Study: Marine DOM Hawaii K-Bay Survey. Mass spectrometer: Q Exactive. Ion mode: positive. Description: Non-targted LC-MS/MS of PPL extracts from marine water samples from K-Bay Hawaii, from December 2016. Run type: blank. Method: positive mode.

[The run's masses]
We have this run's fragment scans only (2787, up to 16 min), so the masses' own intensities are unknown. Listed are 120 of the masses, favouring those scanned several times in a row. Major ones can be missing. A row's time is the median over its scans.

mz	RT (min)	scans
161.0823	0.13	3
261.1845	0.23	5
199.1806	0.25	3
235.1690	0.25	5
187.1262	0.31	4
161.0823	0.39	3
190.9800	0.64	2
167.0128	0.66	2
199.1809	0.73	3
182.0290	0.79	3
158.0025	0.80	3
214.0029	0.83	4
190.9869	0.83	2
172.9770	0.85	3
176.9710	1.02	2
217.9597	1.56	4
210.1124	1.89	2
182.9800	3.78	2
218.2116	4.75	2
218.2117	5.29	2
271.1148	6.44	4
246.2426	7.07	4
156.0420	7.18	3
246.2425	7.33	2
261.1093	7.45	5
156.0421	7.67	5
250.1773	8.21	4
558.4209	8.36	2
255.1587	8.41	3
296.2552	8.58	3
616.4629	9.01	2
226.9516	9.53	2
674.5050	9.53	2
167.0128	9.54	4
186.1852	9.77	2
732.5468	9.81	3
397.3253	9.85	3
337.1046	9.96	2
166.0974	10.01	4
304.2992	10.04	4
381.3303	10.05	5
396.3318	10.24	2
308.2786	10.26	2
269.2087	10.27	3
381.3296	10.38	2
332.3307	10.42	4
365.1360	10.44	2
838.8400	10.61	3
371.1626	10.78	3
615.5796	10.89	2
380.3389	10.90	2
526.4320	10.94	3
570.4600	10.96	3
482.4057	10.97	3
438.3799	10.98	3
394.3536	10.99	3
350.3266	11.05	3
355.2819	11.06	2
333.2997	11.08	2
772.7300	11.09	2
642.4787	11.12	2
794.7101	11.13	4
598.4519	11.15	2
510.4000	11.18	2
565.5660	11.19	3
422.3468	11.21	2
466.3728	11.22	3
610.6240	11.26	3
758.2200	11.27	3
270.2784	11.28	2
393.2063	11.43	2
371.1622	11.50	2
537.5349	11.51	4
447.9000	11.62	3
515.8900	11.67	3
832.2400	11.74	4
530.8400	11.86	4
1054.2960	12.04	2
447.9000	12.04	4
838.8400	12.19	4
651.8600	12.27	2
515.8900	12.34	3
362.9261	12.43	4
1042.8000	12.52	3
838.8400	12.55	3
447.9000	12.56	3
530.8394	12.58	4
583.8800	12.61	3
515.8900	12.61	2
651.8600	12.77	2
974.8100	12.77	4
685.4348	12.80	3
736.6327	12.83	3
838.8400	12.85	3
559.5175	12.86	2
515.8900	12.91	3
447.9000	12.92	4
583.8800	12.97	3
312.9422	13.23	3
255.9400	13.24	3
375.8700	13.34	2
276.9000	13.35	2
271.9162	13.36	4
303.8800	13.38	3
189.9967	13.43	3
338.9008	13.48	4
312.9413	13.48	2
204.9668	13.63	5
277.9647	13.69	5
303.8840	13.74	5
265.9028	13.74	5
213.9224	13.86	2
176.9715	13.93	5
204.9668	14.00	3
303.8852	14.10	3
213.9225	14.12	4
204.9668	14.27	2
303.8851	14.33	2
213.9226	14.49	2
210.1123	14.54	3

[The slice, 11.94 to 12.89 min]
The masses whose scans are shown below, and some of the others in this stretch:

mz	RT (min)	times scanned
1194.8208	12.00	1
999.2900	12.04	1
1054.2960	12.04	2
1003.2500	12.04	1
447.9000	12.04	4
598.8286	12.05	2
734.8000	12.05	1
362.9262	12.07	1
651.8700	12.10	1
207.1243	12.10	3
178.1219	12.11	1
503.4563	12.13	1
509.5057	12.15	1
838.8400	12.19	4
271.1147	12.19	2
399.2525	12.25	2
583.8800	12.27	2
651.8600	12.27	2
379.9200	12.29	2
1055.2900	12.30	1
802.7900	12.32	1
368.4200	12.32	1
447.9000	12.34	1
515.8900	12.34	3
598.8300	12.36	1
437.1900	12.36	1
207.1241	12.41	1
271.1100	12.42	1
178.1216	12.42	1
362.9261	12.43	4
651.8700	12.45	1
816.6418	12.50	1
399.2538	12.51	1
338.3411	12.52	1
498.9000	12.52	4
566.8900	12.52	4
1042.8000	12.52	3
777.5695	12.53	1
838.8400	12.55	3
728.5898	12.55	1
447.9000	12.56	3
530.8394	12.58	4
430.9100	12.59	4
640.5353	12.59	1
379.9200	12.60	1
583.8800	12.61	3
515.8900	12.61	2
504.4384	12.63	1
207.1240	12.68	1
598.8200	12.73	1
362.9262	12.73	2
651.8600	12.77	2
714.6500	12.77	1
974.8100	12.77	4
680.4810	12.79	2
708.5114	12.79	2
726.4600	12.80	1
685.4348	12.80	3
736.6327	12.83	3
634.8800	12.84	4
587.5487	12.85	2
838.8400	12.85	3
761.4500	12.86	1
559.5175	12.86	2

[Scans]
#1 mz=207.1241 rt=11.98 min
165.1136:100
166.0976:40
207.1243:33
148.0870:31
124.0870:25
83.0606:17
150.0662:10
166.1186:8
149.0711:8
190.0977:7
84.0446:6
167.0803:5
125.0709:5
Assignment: Composition C10H15N4O+; not identified further. Confidence 1.00.
Peak formulas, by exact mass:
  207.1243 = C10H15N4O+ (precursor)
  190.0977 = C10H12N3O+
  166.0976 = C8H12N3O+
  165.1136 = C8H13N4+
  150.0662 = C7H8N3O+
  149.0711 = C8H9N2O+
  148.0870 = C8H10N3+
  125.0709 = C6H9N2O+
  124.0870 = C6H10N3+
  84.0446 = C4H6NO+
  83.0606 = C4H7N2+

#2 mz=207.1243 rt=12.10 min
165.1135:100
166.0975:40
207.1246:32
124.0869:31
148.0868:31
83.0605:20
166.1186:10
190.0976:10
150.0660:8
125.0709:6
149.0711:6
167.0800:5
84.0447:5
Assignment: Composition C10H15N4O+; not identified further. Confidence 1.00.
Peak formulas, by exact mass:
  207.1246 = C10H15N4O+ (precursor)
  190.0976 = C10H12N3O+
  166.0975 = C8H12N3O+
  165.1135 = C8H13N4+
  150.0660 = C7H8N3O+
  149.0711 = C8H9N2O+
  148.0868 = C8H10N3+
  125.0709 = C6H9N2O+
  124.0869 = C6H10N3+
  84.0447 = C4H6NO+
  83.0605 = C4H7N2+

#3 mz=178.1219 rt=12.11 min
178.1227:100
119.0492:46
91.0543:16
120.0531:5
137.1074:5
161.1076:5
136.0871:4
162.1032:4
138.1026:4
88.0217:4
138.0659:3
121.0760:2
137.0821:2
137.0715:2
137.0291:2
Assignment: Composition C11H16NO+; not identified further. Confidence 0.96.
Peak formulas, by exact mass:
  178.1227 = C11H16NO+ (precursor)
  119.0492 = C8H7O+
  91.0543 = C7H7+

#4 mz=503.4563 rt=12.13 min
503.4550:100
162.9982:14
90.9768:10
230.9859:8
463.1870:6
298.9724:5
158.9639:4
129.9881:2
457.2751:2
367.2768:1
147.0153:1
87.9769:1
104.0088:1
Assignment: Ion formula probably C30H60N2NaO2+. This ion alone may not settle the call.

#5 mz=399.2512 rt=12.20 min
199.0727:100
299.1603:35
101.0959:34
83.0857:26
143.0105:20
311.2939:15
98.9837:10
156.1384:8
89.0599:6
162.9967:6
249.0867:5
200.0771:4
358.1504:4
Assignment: C18H39O7P, [M+H]+: Tri(butoxyethyl)phosphate or an isomer (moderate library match). CCCCOCCOP(=O)(OCCOCCCC)OCCOCCCC.
Peak formulas, by exact mass:
  299.1603 = C12H28O6P+
  199.0727 = C6H16O5P+
  143.0105 = C2H8O5P+
  101.0959 = C6H13O+
  98.9837 = H4O4P+
  83.0857 = C6H11+

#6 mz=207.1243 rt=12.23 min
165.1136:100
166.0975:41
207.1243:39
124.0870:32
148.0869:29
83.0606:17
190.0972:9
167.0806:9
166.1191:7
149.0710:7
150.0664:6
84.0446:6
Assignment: Composition C10H15N4O+; not identified further. Confidence 1.00.
Peak formulas, by exact mass:
  207.1243 = C10H15N4O+ (precursor)
  190.0972 = C10H12N3O+
  166.0975 = C8H12N3O+
  165.1136 = C8H13N4+
  150.0664 = C7H8N3O+
  149.0710 = C8H9N2O+
  148.0869 = C8H10N3+
  124.0870 = C6H10N3+
  84.0446 = C4H6NO+
  83.0606 = C4H7N2+

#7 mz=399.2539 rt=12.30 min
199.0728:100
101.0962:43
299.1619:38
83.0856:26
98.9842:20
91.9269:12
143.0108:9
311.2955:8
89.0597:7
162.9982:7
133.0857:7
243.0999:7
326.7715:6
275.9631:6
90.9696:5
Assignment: Best structure, with high confidence: Tri(butoxyethyl)phosphate, CCCCOCCOP(=O)(OCCOCCCC)OCCOCCCC (C18H39O7P, [M+H]+). Confidence 0.93. Likely class: Organic phosphoric acids and derivatives.
Peak formulas, by exact mass:
  299.1619 = C12H28O6P+ (*OP(=O)(OCCOCCCC)OCCOCCCC)
  243.0999 = C8H20O6P+
  199.0728 = C6H16O5P+
  143.0108 = C2H8O5P+
  133.0857 = C6H13O3+
  101.0962 = C6H13O+ (*CCOCCCC)
  98.9842 = H4O4P+
  89.0597 = C4H9O2+
  83.0856 = C6H11+
Possible structures for C18H39O7P [M+H]+ (probability):
  Tri(butoxyethyl)phosphate, CCCCOCCOP(=O)(OCCOCCCC)OCCOCCCC 93%
  none of these 7%

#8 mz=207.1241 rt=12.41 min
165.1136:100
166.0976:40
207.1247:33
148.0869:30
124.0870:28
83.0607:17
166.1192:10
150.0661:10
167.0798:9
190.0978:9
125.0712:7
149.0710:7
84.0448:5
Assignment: Composition C10H15N4O+; not identified further. Confidence 1.00.
Peak formulas, by exact mass:
  207.1247 = C10H15N4O+ (precursor)
  190.0978 = C10H12N3O+
  166.0976 = C8H12N3O+
  165.1136 = C8H13N4+
  150.0661 = C7H8N3O+
  149.0710 = C8H9N2O+
  148.0869 = C8H10N3+
  125.0712 = C6H9N2O+
  124.0870 = C6H10N3+
  84.0448 = C4H6NO+
  83.0607 = C4H7N2+

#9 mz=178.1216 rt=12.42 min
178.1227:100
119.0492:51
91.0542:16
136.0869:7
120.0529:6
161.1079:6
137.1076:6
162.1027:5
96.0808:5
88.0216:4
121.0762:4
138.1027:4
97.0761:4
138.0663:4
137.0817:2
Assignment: Composition C11H16NO+; not identified further. Confidence 0.96.
Peak formulas, by exact mass:
  178.1227 = C11H16NO+ (precursor)
  119.0492 = C8H7O+
  96.0808 = C6H10N+
  91.0542 = C7H7+

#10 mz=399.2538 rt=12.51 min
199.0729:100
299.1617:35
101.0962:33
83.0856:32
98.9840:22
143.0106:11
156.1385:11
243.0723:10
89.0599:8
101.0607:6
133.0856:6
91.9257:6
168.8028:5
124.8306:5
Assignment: Best structure, with high confidence: Tri(butoxyethyl)phosphate, CCCCOCCOP(=O)(OCCOCCCC)OCCOCCCC (C18H39O7P, [M+H]+). Confidence 0.92. Likely class: Organic phosphoric acids and derivatives.
Peak formulas, by exact mass:
  299.1617 = C12H28O6P+ (*OP(=O)(OCCOCCCC)OCCOCCCC)
  199.0729 = C6H16O5P+
  143.0106 = C2H8O5P+
  133.0856 = C6H13O3+
  101.0962 = C6H13O+ (*CCOCCCC)
  101.0607 = C5H9O2+
  98.9840 = H4O4P+
  89.0599 = C4H9O2+
  83.0856 = C6H11+
Possible structures for C18H39O7P [M+H]+ (probability):
  Tri(butoxyethyl)phosphate, CCCCOCCOP(=O)(OCCOCCCC)OCCOCCCC 92%
  none of these 8%

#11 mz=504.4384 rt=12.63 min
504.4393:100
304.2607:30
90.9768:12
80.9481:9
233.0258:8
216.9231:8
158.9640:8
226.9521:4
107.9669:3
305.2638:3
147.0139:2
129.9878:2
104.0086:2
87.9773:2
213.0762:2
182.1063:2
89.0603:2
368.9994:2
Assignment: Tentatively the lipid Cer 30:1;O2 (C30H59NO3, [M+Na]+).

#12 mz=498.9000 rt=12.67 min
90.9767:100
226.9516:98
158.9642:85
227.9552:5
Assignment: Reads as salt cluster ion. Confidence 0.96.

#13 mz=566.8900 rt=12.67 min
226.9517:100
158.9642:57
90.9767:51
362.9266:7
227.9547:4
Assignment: Reads as salt cluster ion. Confidence 0.80.

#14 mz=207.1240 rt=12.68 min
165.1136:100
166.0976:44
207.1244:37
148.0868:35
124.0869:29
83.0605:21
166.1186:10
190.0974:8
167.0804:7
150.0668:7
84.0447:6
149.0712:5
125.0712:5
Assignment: Composition C10H15N4O+; not identified further. Confidence 1.00.
Peak formulas, by exact mass:
  207.1244 = C10H15N4O+ (precursor)
  190.0974 = C10H12N3O+
  166.0976 = C8H12N3O+
  165.1136 = C8H13N4+
  150.0668 = C7H8N3O+
  149.0712 = C8H9N2O+
  148.0868 = C8H10N3+
  125.0712 = C6H9N2O+
  124.0869 = C6H10N3+
  84.0447 = C4H6NO+
  83.0605 = C4H7N2+

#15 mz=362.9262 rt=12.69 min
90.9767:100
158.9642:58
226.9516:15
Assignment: Reads as salt cluster ion. Confidence 0.94.

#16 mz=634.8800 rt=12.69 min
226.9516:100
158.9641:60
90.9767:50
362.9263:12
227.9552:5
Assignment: Reads as salt cluster ion. Confidence 0.80.

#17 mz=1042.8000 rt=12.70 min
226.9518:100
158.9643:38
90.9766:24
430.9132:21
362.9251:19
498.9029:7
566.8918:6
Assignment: Reads as salt cluster ion. Confidence 0.90.

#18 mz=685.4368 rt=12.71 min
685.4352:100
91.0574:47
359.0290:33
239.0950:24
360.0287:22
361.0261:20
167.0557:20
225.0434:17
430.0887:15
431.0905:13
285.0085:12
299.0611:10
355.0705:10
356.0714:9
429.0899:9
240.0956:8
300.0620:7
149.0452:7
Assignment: Reads as siloxane background ion. This scan alone may not settle the call. Confidence 0.93.

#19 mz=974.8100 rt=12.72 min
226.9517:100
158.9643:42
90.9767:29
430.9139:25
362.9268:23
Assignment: Reads as salt cluster ion. Confidence 0.88.

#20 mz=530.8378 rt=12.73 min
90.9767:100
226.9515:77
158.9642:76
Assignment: Likely salt cluster ion: C5H9O12Cl2Na7K+. Confidence 0.85.

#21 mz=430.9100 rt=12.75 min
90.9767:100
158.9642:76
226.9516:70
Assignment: Reads as salt cluster ion. Confidence 0.80.

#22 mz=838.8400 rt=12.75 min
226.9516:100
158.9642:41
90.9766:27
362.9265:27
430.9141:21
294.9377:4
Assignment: Reads as salt cluster ion. This scan alone may not settle the call. Confidence 0.88.

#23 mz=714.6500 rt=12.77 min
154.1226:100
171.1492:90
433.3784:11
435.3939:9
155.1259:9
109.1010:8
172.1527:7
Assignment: Formula candidates: C45H84N3O3+, score 0.21. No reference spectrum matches.

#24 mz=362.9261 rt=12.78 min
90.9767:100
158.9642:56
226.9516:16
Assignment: Reads as salt cluster ion. Confidence 0.94.

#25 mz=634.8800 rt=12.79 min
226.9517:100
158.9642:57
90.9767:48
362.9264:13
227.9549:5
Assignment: Reads as salt cluster ion. Confidence 0.80.

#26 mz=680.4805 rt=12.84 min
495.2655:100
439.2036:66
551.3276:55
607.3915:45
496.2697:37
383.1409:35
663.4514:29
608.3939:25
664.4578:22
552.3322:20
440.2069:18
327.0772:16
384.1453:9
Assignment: Likely Tris(2,4-di-tert-butylphenyl)phosphate, CC(C)(C)c1ccc(OP(=O)(Oc2ccc(C(C)(C)C)cc2C(C)(C)C)Oc2ccc(C(C)(C)C)cc2C(C)(C)C)c(C(C)(C)C)c1 (C42H63O4P, [M+NH4]+). Confidence 0.86. Likely class: Organic phosphoric acids and derivatives.
Peak formulas, by exact mass:
  664.4578 = C42H65O4P+•
  663.4514 = C42H64O4P+
  607.3915 = C38H56O4P+
  551.3276 = C34H48O4P+
  495.2655 = C30H40O4P+
  439.2036 = C26H32O4P+
  383.1409 = C22H24O4P+
  327.0772 = C18H16O4P+
Possible structures for C42H63O4P [M+NH4]+ (probability):
  Tris(2,4-di-tert-butylphenyl)phosphate, CC(C)(C)c1ccc(OP(=O)(Oc2ccc(C(C)(C)C)cc2C(C)(C)C)Oc2ccc(C(C)(C)C)cc2C(C)(C)C)c(C(C)(C)C)c1 86%
  none of these 14%

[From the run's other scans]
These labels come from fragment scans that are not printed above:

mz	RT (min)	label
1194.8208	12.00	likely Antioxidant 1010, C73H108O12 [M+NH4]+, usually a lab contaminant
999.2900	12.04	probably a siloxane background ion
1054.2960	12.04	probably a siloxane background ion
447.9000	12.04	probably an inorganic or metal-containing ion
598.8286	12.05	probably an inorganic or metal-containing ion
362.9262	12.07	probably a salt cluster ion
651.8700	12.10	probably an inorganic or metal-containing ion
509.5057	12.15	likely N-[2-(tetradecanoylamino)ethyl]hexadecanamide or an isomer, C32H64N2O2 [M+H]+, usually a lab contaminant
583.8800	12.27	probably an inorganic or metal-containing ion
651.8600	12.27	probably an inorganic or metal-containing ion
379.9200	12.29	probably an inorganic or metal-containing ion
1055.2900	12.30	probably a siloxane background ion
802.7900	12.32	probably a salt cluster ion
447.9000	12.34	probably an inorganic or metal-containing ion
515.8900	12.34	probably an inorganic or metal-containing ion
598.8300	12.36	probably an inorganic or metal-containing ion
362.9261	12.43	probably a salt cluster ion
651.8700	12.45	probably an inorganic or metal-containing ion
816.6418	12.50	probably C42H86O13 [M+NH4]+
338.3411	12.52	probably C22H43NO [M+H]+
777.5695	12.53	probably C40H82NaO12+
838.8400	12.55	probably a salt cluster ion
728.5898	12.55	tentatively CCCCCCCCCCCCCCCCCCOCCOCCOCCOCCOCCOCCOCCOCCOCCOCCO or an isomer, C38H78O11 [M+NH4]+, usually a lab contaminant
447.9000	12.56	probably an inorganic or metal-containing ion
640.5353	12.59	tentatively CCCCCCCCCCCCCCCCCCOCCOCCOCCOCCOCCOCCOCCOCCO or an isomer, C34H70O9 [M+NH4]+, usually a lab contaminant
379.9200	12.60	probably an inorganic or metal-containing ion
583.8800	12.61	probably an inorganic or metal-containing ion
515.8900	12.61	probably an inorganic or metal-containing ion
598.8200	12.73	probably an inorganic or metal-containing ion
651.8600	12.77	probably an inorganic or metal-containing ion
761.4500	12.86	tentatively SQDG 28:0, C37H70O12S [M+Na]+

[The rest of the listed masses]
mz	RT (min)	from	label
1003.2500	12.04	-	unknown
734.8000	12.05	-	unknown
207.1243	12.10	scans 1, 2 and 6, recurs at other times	C10H15N4O+ (perhaps background, or a peak's tail)
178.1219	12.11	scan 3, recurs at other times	C11H16NO+ (perhaps background, or a peak's tail)
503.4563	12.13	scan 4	tentatively C30H60N2NaO2+
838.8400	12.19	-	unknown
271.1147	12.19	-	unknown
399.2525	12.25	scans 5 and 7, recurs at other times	Tri(butoxyethyl)phosphate, C18H39O7P [M+H]+, usually a lab contaminant (perhaps background, or a peak's tail)
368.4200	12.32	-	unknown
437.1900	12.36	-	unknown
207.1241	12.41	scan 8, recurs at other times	C10H15N4O+ (perhaps background, or a peak's tail)
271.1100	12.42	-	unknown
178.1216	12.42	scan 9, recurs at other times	C11H16NO+ (perhaps background, or a peak's tail)
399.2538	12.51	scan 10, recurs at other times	Tri(butoxyethyl)phosphate, C18H39O7P [M+H]+, usually a lab contaminant (perhaps background, or a peak's tail)
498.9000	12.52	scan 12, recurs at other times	probably a salt cluster ion (perhaps background, or a peak's tail)
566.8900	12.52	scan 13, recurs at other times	probably a salt cluster ion (perhaps background, or a peak's tail)
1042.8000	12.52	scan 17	probably a salt cluster ion
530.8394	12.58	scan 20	probably a salt cluster ion
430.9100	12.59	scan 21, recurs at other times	probably a salt cluster ion (perhaps background, or a peak's tail)
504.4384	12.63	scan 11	tentatively Cer 30:1;O2, C30H59NO3 [M+Na]+
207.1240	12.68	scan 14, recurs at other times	C10H15N4O+ (perhaps background, or a peak's tail)
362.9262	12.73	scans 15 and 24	probably a salt cluster ion
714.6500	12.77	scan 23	unknown
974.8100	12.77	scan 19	probably a salt cluster ion
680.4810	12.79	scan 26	likely Tris(2,4-di-tert-butylphenyl)phosphate, C42H63O4P [M+NH4]+, usually a lab contaminant
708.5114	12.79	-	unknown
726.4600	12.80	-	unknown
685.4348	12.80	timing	probably [M+Na]+ of the molecule that gives 680.4810 (likely Tris(2,4-di-tert-butylphenyl)phosphate), usually a lab contaminant
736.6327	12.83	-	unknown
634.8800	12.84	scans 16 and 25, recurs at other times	probably a salt cluster ion (perhaps background, or a peak's tail)
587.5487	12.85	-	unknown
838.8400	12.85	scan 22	probably a salt cluster ion
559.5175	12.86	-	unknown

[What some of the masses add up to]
- At 12.79 min, 2 masses probably come from one molecule, likely Tris(2,4-di-tert-butylphenyl)phosphate (C42H63O4P), usually a lab contaminant: 680.4810 [M+NH4]+ and 685.4348 [M+Na]+.